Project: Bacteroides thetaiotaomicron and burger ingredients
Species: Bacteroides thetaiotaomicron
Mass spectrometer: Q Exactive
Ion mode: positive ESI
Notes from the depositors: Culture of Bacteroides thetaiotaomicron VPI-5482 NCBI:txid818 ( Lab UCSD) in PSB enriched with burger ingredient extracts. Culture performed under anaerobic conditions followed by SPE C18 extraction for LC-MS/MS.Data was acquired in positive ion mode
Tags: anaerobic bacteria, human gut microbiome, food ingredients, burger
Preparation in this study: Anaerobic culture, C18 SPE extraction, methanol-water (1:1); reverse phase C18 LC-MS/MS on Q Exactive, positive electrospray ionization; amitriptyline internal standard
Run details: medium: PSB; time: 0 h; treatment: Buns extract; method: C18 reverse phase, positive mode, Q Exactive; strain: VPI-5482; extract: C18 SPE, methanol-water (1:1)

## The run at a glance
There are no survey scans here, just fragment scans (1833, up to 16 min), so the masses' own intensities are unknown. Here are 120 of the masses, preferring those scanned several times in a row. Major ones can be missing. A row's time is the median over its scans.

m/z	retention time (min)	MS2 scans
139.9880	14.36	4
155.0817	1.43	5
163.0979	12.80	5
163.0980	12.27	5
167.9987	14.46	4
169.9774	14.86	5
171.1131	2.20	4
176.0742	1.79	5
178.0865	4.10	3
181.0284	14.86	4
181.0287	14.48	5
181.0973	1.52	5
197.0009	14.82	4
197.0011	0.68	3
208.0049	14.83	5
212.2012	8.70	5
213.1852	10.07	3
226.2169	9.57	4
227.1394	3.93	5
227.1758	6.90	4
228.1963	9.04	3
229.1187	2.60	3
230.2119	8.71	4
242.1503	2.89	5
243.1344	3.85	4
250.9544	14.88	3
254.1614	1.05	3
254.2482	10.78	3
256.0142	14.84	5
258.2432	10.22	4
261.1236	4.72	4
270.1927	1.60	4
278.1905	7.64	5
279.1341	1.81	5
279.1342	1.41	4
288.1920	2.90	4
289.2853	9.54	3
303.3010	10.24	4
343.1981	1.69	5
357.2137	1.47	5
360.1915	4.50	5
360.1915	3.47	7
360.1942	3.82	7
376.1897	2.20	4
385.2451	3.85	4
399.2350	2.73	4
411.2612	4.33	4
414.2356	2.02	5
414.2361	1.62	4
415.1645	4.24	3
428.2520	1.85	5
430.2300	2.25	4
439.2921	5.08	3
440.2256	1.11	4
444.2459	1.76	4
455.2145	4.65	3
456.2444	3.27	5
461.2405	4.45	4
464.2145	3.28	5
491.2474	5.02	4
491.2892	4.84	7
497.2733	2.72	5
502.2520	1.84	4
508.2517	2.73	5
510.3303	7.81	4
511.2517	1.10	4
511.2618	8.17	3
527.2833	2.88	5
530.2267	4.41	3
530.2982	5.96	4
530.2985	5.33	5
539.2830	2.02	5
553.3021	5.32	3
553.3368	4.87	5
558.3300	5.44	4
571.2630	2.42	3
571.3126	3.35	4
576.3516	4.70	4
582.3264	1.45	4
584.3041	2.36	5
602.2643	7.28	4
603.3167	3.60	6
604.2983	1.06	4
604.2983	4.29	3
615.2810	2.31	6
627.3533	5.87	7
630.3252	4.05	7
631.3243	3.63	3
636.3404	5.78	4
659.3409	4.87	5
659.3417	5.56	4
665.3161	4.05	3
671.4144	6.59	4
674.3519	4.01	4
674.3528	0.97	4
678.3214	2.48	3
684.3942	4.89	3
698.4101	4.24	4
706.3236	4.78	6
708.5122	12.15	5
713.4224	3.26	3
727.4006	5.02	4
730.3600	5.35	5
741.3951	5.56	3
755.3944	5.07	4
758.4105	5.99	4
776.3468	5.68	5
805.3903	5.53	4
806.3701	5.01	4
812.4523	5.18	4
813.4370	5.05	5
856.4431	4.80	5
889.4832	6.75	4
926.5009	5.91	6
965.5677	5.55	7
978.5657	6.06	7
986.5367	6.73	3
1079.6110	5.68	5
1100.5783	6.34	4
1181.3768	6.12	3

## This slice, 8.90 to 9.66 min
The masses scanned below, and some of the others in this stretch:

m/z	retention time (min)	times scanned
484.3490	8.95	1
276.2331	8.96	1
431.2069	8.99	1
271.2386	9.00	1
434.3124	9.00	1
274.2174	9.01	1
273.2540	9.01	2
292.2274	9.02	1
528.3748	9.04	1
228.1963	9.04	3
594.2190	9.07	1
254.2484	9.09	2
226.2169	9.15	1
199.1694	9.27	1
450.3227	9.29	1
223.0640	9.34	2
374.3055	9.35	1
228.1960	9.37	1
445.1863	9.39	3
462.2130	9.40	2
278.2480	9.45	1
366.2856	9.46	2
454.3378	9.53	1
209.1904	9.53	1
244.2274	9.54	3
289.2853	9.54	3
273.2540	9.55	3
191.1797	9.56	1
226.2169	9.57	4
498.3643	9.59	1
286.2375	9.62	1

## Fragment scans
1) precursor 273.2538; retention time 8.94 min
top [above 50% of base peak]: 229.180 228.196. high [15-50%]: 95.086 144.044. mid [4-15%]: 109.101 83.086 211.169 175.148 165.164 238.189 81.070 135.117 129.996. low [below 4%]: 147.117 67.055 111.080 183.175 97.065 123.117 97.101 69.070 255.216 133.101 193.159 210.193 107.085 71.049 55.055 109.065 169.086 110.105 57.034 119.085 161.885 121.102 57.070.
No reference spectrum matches. No confident formula. Mass differences fit C2H7N to 228.196. Small ions: 165.164 C12H21+, 109.101 C8H13+, 95.086 C7H11+, 83.086 C6H11+, 81.070 C6H9+.

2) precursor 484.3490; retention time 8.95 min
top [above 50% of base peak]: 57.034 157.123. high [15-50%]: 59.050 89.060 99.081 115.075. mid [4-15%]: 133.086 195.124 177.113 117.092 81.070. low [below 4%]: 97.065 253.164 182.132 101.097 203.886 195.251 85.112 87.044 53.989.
C23H50NO9+; most likely C23H46O9 as [M+NH4]+. No structure assigned.
Candidates for C23H46O9 [M+NH4]+, with the chance of each: 0.15 C=CCOCC(C)OCC(C)OCC(C)OCC(C)OCCOCCOCCOCCO (in silico); 0.85 not listed
Peaks: 195.124 C8H19O5+; 177.113 C8H17O4+; 157.123 C9H17O2+; 133.086 C6H13O3+; 117.092 C6H13O2+; 115.075 C6H11O2+; 99.081 C6H11O+; 89.060 C4H9O2+; 81.070 C6H9+; 59.050 C3H7O+; 57.034 C3H5O+

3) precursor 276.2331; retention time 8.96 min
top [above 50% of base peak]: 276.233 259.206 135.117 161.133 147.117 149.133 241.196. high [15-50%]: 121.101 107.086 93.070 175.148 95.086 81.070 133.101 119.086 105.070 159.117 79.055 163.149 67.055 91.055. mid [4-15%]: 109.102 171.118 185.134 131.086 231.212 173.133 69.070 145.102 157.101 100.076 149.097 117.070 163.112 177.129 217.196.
Tentatively the lipid FA 18:4 amide (C18H29NO, [M+H]+).
Peaks: 276.233 precursor; 259.206 C18H27O+ (NH3 lost); 241.196 C18H25+ (H2O + NH3 lost); 217.196 C16H25+ (C2H5NO lost); 177.129 C12H17O+ (C6H13N lost); 175.148 C13H19+; 173.133 C13H17+; 163.149 C12H19+; 163.112 C11H15O+; 161.133 C12H17+; 159.117 C12H15+; 149.133 C11H17+; 149.097 C10H13O+; 147.117 C11H15+; 145.102 C11H13+; 135.117 C10H15+; 133.101 C10H13+; 131.086 C10H11+; 121.101 C9H13+; 119.086 C9H11+; 117.070 C9H9+; 109.102 C8H13+; 107.086 C8H11+; 105.070 C8H9+; 100.076 C5H10NO+; 95.086 C7H11+; 93.070 C7H9+; 91.055 C7H7+; 81.070 C6H9+; 79.055 C6H7+; 69.070 C5H9+; 67.055 C5H7+

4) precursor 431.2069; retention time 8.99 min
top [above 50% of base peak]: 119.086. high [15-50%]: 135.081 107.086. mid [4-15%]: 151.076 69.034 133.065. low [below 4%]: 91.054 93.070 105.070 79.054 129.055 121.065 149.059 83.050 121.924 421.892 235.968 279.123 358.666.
Ion formula probably C24H31O7+.
Peaks: 151.076 C9H11O2+; 135.081 C9H11O+; 133.065 C9H9O+; 119.086 C9H11+; 107.086 C8H11+; 69.034 C4H5O+

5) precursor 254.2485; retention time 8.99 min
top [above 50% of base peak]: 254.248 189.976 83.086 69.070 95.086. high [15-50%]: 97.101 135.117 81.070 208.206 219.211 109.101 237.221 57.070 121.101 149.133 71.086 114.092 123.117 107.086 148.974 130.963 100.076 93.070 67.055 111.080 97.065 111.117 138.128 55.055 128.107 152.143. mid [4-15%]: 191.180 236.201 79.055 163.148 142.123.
Ion formula C16H32NO+; adduct and structure open.
Peaks: 254.248 precursor; 237.221 C16H29O+ (NH3 lost); 219.211 C16H27+ (H2O + NH3 lost); 208.206 C14H26N+ (C2H6O lost); 191.180 C14H23+; 152.143 C10H18N+; 142.123 C8H16NO+; 138.128 C9H16N+; 135.117 C10H15+; 128.107 C7H14NO+; 123.117 C9H15+; 121.101 C9H13+; 114.092 C6H12NO+; 111.117 C8H15+; 111.080 C7H11O+; 109.101 C8H13+; 107.086 C8H11+; 100.076 C5H10NO+; 97.101 C7H13+; 97.065 C6H9O+; 95.086 C7H11+; 93.070 C7H9+; 83.086 C6H11+; 81.070 C6H9+; 79.055 C6H7+; 71.086 C5H11+; 69.070 C5H9+; 67.055 C5H7+; 57.070 C4H9+; 55.055 C4H7+

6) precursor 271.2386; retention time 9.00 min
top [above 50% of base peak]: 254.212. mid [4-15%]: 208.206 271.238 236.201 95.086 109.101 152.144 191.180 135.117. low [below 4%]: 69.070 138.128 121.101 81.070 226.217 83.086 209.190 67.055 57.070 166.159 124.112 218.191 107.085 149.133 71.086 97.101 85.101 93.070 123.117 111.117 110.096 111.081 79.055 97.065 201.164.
[M+H]+ of C15H30N2O2; a weak lead is pentadecanediamide, NC(=O)CCCCCCCCCCCCCC(N)=O or something close to it. Class: Fatty Acyls.
Candidates for C15H30N2O2 [M+H]+, with the chance of each: 0.39 pentadecanediamide, NC(=O)CCCCCCCCCCCCCC(N)=O; 0.61 not listed
Peaks: 271.238 precursor; 254.212 C15H28NO2+ (NH3 lost); 236.201 C15H26NO+ (H2O + NH3 lost); 208.206 C14H26N+ (CH5NO2 lost); 191.180 C14H23+; 152.144 C10H18N+; 135.117 C10H15+; 109.101 C8H13+; 95.086 C7H11+

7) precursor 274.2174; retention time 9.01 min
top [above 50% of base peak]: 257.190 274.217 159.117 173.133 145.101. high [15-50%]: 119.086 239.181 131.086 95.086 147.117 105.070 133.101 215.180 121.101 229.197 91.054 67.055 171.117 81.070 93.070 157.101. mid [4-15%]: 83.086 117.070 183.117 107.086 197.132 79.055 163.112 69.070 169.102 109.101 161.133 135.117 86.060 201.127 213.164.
Ion formula C18H28NO+; adduct and structure open.
Peaks: 274.217 precursor; 257.190 C18H25O+ (NH3 lost); 215.180 C16H23+ (C2H5NO lost); 213.164 C16H21+ (C2H7NO lost); 201.127 C14H17O+ (C4H11N lost); 197.132 C15H17+; 173.133 C13H17+; 171.117 C13H15+; 163.112 C11H15O+; 161.133 C12H17+; 159.117 C12H15+; 157.101 C12H13+; 147.117 C11H15+; 145.101 C11H13+; 135.117 C10H15+; 133.101 C10H13+; 131.086 C10H11+; 121.101 C9H13+; 119.086 C9H11+; 117.070 C9H9+; 109.101 C8H13+; 107.086 C8H11+; 105.070 C8H9+; 95.086 C7H11+; 93.070 C7H9+; 91.054 C7H7+; 86.060 C4H8NO+; 83.086 C6H11+; 81.070 C6H9+; 79.055 C6H7+; 69.070 C5H9+; 67.055 C5H7+

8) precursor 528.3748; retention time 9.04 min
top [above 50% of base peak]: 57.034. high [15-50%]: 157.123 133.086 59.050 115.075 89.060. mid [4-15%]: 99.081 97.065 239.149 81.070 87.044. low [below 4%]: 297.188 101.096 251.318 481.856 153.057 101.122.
C25H54NO10+; most likely C25H50O10 as [M+NH4]+. No structure assigned.
Candidates for C25H50O10 [M+NH4]+, with the chance of each: 0.18 C=CCOCC(C)OCC(C)OCC(C)OCC(C)OCCOCCOCCOCCOCCO (in silico); 0.82 not listed
Peaks: 239.149 C10H23O6+; 157.123 C9H17O2+; 133.086 C6H13O3+; 115.075 C6H11O2+; 99.081 C6H11O+; 97.065 C6H9O+; 89.060 C4H9O2+; 87.044 C4H7O2+; 81.070 C6H9+; 59.050 C3H7O+; 57.034 C3H5O+

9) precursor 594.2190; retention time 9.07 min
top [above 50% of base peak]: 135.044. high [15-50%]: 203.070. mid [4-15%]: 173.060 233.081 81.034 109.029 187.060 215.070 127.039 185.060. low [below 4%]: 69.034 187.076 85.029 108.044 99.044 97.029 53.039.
C28H36NO13+; most likely C28H32O13 as [M+NH4]+. No structure assigned.
Peaks: 233.081 C13H13O4+; 215.070 C13H11O3+; 203.070 C12H11O3+; 187.060 C8H11O5+; 185.060 C12H9O2+; 173.060 C11H9O2+; 135.044 C8H7O2+; 127.039 C6H7O3+; 109.029 C6H5O2+; 81.034 C5H5O+

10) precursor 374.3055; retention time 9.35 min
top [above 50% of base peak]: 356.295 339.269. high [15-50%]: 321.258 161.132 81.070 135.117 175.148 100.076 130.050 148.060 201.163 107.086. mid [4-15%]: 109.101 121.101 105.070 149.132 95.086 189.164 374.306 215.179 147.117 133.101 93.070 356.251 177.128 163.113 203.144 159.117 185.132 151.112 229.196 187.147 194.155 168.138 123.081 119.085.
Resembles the [M+H-H2O]+ spectrum of ChenoDeoxyCholic acid (CC(CCC(=O)O)C1CCC2C3C(O)CC4CC(O)CCC4(C)C3CCC12C, m/z 375.2894); the precursor differs by +HN -O. That gives C24H40NO2+. The link is tentative.
Peaks: 374.306 precursor; 356.295 C24H38NO+ (H2O lost); 339.269 C24H35O+ (H2O + NH3 lost); 321.258 C24H33+ (2 H2O + NH3 lost); 229.196 C17H25+; 215.179 C16H23+; 201.163 C15H21+; 194.155 C12H20NO+; 189.164 C14H21+; 187.147 C14H19+; 177.128 C12H17O+; 175.148 C13H19+; 163.113 C11H15O+; 161.132 C12H17+; 159.117 C12H15+; 149.132 C11H17+; 147.117 C11H15+; 135.117 C10H15+; 133.101 C10H13+; 121.101 C9H13+; 119.085 C9H11+; 109.101 C8H13+; 107.086 C8H11+; 105.070 C8H9+; 100.076 C5H10NO+; 95.086 C7H11+; 93.070 C7H9+; 81.070 C6H9+

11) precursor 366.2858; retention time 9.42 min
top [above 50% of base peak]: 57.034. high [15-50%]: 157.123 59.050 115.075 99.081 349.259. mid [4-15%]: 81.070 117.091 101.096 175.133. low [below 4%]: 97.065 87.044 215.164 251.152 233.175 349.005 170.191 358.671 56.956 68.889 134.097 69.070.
C18H40NO6+; most likely C18H36O6 as [M+NH4]+. No structure assigned.
Candidates for C18H36O6 [M+NH4]+, with the chance of each: 0.38 C=CCOCC(C)OCC(C)OCC(C)OCC(C)OCC(C)O; 0.17 C=CCOC(C)COC(C)COC(C)COC(C)COC(C)CO; 0.16 CC1COC(C)COC(C)COC(C)COC(C)COC(C)CO1; 0.29 not listed
Peaks: 349.259 C18H37O6+ (NH3 lost); 175.133 C9H19O3+; 157.123 C9H17O2+; 117.091 C6H13O2+; 115.075 C6H11O2+; 101.096 C6H13O+; 99.081 C6H11O+; 81.070 C6H9+; 59.050 C3H7O+; 57.034 C3H5O+

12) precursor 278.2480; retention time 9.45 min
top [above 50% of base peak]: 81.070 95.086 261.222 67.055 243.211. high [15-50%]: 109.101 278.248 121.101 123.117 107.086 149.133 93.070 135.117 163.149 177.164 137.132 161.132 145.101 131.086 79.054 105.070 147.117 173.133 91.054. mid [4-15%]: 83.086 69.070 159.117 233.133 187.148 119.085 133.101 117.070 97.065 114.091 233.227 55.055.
Ion formula C18H32NO+; adduct and structure open.
Peaks: 278.248 precursor; 261.222 C18H29O+ (NH3 lost); 243.211 C18H27+ (H2O + NH3 lost); 233.227 C17H29+ (CH3NO lost); 177.164 C13H21+; 163.149 C12H19+; 161.132 C12H17+; 149.133 C11H17+; 147.117 C11H15+; 145.101 C11H13+; 137.132 C10H17+; 135.117 C10H15+; 133.101 C10H13+; 131.086 C10H11+; 123.117 C9H15+; 121.101 C9H13+; 119.085 C9H11+; 117.070 C9H9+; 114.091 C6H12NO+; 109.101 C8H13+; 107.086 C8H11+; 105.070 C8H9+; 97.065 C6H9O+; 95.086 C7H11+; 93.070 C7H9+; 91.054 C7H7+; 83.086 C6H11+; 81.070 C6H9+; 79.054 C6H7+; 69.070 C5H9+; 67.055 C5H7+; 55.055 C4H7+

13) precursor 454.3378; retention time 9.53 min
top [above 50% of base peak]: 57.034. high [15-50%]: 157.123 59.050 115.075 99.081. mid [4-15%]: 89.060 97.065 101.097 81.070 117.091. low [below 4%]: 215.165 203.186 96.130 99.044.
C22H48NO8+; most likely C22H44O8 as [M+NH4]+. No structure assigned. Class: Organooxygen compounds.
Peaks: 157.123 C9H17O2+; 117.091 C6H13O2+; 115.075 C6H11O2+; 101.097 C6H13O+; 99.081 C6H11O+; 97.065 C6H9O+; 89.060 C4H9O2+; 81.070 C6H9+; 59.050 C3H7O+; 57.034 C3H5O+

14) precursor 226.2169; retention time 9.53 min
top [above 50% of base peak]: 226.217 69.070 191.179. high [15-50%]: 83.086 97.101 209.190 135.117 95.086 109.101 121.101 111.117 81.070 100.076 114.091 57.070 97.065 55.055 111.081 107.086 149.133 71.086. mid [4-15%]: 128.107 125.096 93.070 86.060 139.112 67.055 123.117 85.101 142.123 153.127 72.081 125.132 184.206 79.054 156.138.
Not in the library, but it fragments like FA 18:1 amide offset by -56.0626 = -C4H8. Ion C14H28NO+, neutral C14H27NO. Suggests C4H8 fewer (shorter chain).
Peaks: 226.217 precursor; 209.190 C14H25O+ (NH3 lost); 191.179 C14H23+ (H2O + NH3 lost); 184.206 C12H26N+ (C2H2O lost); 156.138 C9H18NO+ (C5H10 lost); 153.127 C10H17O+ (C4H11N lost); 149.133 C11H17+; 142.123 C8H16NO+ (C6H12 lost); 139.112 C9H15O+ (C5H13N lost); 128.107 C7H14NO+ (C7H14 lost); 125.132 C9H17+; 125.096 C8H13O+; 123.117 C9H15+; 121.101 C9H13+; 114.091 C6H12NO+; 111.117 C8H15+; 111.081 C7H11O+; 109.101 C8H13+; 107.086 C8H11+; 100.076 C5H10NO+; 97.101 C7H13+; 97.065 C6H9O+; 95.086 C7H11+; 93.070 C7H9+; 86.060 C4H8NO+; 85.101 C6H13+; 83.086 C6H11+; 81.070 C6H9+; 79.054 C6H7+; 72.081 C4H10N+; 71.086 C5H11+; 69.070 C5H9+; 67.055 C5H7+; 57.070 C4H9+; 55.055 C4H7+

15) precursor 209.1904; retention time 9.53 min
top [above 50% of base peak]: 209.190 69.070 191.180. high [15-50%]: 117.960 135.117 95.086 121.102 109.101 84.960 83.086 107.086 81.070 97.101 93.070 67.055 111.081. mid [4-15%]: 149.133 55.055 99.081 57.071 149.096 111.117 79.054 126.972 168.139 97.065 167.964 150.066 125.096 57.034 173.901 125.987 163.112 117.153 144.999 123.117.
Ion formula C14H25O+; adduct and structure open. Class: Fatty Acyls.
Peaks: 209.190 precursor; 191.180 C14H23+ (H2O lost); 149.133 C11H17+ (C3H8O lost); 135.117 C10H15+ (C4H10O lost); 125.096 C8H13O+ (C6H12 lost); 123.117 C9H15+ (C5H10O lost); 121.102 C9H13+ (C5H12O lost); 111.117 C8H15+ (C6H10O lost); 111.081 C7H11O+ (C7H14 lost); 109.101 C8H13+; 107.086 C8H11+; 99.081 C6H11O+; 97.101 C7H13+; 97.065 C6H9O+; 95.086 C7H11+; 93.070 C7H9+; 83.086 C6H11+; 81.070 C6H9+; 79.054 C6H7+; 69.070 C5H9+; 67.055 C5H7+; 57.071 C4H9+; 57.034 C3H5O+; 55.055 C4H7+

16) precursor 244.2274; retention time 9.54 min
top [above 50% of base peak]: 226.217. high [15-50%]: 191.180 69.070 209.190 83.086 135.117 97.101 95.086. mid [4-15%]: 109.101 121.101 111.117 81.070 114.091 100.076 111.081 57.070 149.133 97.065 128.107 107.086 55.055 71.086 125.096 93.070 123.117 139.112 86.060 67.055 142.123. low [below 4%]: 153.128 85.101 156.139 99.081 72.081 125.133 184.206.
Ion formula C14H30NO2+; adduct and structure open.
Peaks: 226.217 C14H28NO+ (H2O lost); 209.190 C14H25O+ (H2O + NH3 lost); 191.180 C14H23+ (2 H2O + NH3 lost); 149.133 C11H17+; 142.123 C8H16NO+; 128.107 C7H14NO+; 125.096 C8H13O+; 123.117 C9H15+; 121.101 C9H13+; 114.091 C6H12NO+; 111.117 C8H15+; 111.081 C7H11O+; 109.101 C8H13+; 107.086 C8H11+; 100.076 C5H10NO+; 97.101 C7H13+; 97.065 C6H9O+; 95.086 C7H11+; 93.070 C7H9+; 86.060 C4H8NO+; 83.086 C6H11+; 81.070 C6H9+; 71.086 C5H11+; 69.070 C5H9+; 67.055 C5H7+; 57.070 C4H9+; 55.055 C4H7+

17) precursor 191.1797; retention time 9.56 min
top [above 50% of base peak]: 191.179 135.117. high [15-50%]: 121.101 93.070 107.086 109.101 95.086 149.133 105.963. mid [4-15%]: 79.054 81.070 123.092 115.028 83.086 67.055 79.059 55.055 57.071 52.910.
Ion formula C14H23+; adduct and structure open. May be an in-source fragment.
Peaks: 191.179 precursor; 149.133 C11H17+ (C3H6 lost); 135.117 C10H15+ (C4H8 lost); 121.101 C9H13+ (C5H10 lost); 109.101 C8H13+ (C6H10 lost); 107.086 C8H11+ (C6H12 lost); 95.086 C7H11+ (C7H12 lost); 93.070 C7H9+ (C7H14 lost); 83.086 C6H11+; 81.070 C6H9+; 79.054 C6H7+; 67.055 C5H7+; 57.071 C4H9+; 55.055 C4H7+

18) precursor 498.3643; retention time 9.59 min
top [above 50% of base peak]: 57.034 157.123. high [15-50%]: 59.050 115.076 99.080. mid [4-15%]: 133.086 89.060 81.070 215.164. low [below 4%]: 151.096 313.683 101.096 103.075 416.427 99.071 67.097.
C24H52NO9+; most likely C24H48O9 as [M+NH4]+. No structure assigned.
Candidates for C24H48O9 [M+NH4]+, with the chance of each: 0.17 C=CCOCC(C)OCC(C)OCC(C)OCC(C)OCC(C)OCCOCCOCCO (in silico); 0.83 not listed
Peaks: 215.164 C12H23O3+; 157.123 C9H17O2+; 133.086 C6H13O3+; 115.076 C6H11O2+; 99.080 C6H11O+; 89.060 C4H9O2+; 81.070 C6H9+; 59.050 C3H7O+; 57.034 C3H5O+

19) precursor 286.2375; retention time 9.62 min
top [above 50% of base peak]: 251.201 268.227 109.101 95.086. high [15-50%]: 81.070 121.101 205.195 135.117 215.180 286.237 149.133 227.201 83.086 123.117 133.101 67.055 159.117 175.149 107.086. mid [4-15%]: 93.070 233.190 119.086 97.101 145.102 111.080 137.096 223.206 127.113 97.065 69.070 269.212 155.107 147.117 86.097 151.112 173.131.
Ion formula C16H32NO3+; adduct and structure open.
Peaks: 286.237 precursor; 269.212 C16H29O3+ (NH3 lost); 268.227 C16H30NO2+ (H2O lost); 251.201 C16H27O2+ (H2O + NH3 lost); 233.190 C16H25O+ (2 H2O + NH3 lost); 227.201 C14H27O2+ (C2H5NO lost); 223.206 C15H27O+ (CH5NO2 lost); 215.180 C16H23+; 205.195 C15H25+; 175.149 C13H19+; 155.107 C9H15O2+; 151.112 C10H15O+; 149.133 C11H17+; 147.117 C11H15+; 145.102 C11H13+; 137.096 C9H13O+; 135.117 C10H15+; 133.101 C10H13+; 127.113 C8H15O+; 123.117 C9H15+; 121.101 C9H13+; 119.086 C9H11+; 111.080 C7H11O+; 109.101 C8H13+; 107.086 C8H11+; 97.101 C7H13+; 97.065 C6H9O+; 95.086 C7H11+; 93.070 C7H9+; 83.086 C6H11+; 81.070 C6H9+; 69.070 C5H9+; 67.055 C5H7+

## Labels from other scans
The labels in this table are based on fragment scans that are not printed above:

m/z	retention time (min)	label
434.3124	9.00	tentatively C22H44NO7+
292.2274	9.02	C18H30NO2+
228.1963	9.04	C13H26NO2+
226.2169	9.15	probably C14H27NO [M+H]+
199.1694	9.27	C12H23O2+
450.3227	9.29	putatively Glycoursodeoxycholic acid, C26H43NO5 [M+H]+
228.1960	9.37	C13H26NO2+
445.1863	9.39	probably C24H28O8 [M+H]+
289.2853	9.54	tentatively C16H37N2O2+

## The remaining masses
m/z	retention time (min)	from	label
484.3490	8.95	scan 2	probably C23H46O9 [M+NH4]+
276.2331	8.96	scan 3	tentatively FA 18:4 amide, C18H29NO [M+H]+
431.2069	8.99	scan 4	tentatively C24H31O7+
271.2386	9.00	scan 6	tentatively pentadecanediamide or an isomer, C15H30N2O2 [M+H]+
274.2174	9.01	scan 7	C18H28NO+
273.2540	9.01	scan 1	no label
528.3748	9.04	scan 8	probably C25H50O10 [M+NH4]+
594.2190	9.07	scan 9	probably C28H32O13 [M+NH4]+
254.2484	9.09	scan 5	C16H32NO+
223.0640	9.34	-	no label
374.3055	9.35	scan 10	C24H40NO2+
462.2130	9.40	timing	probably [M+NH4]+ of the molecule that gives 445.1863 (C24H28O8)
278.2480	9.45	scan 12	C18H32NO+
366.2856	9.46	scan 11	probably C18H36O6 [M+NH4]+
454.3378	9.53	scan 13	probably C22H44O8 [M+NH4]+
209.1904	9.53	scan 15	C14H25O+
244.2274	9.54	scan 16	C14H30NO2+
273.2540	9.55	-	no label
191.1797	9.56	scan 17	C14H23+
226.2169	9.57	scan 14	C14H28NO+
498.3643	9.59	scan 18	probably C24H48O9 [M+NH4]+
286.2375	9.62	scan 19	C16H32NO3+

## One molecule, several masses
- At 9.39 min, 2 masses probably come from one molecule, C24H28O8: 445.1863 [M+H]+ and 462.2130 [M+NH4]+.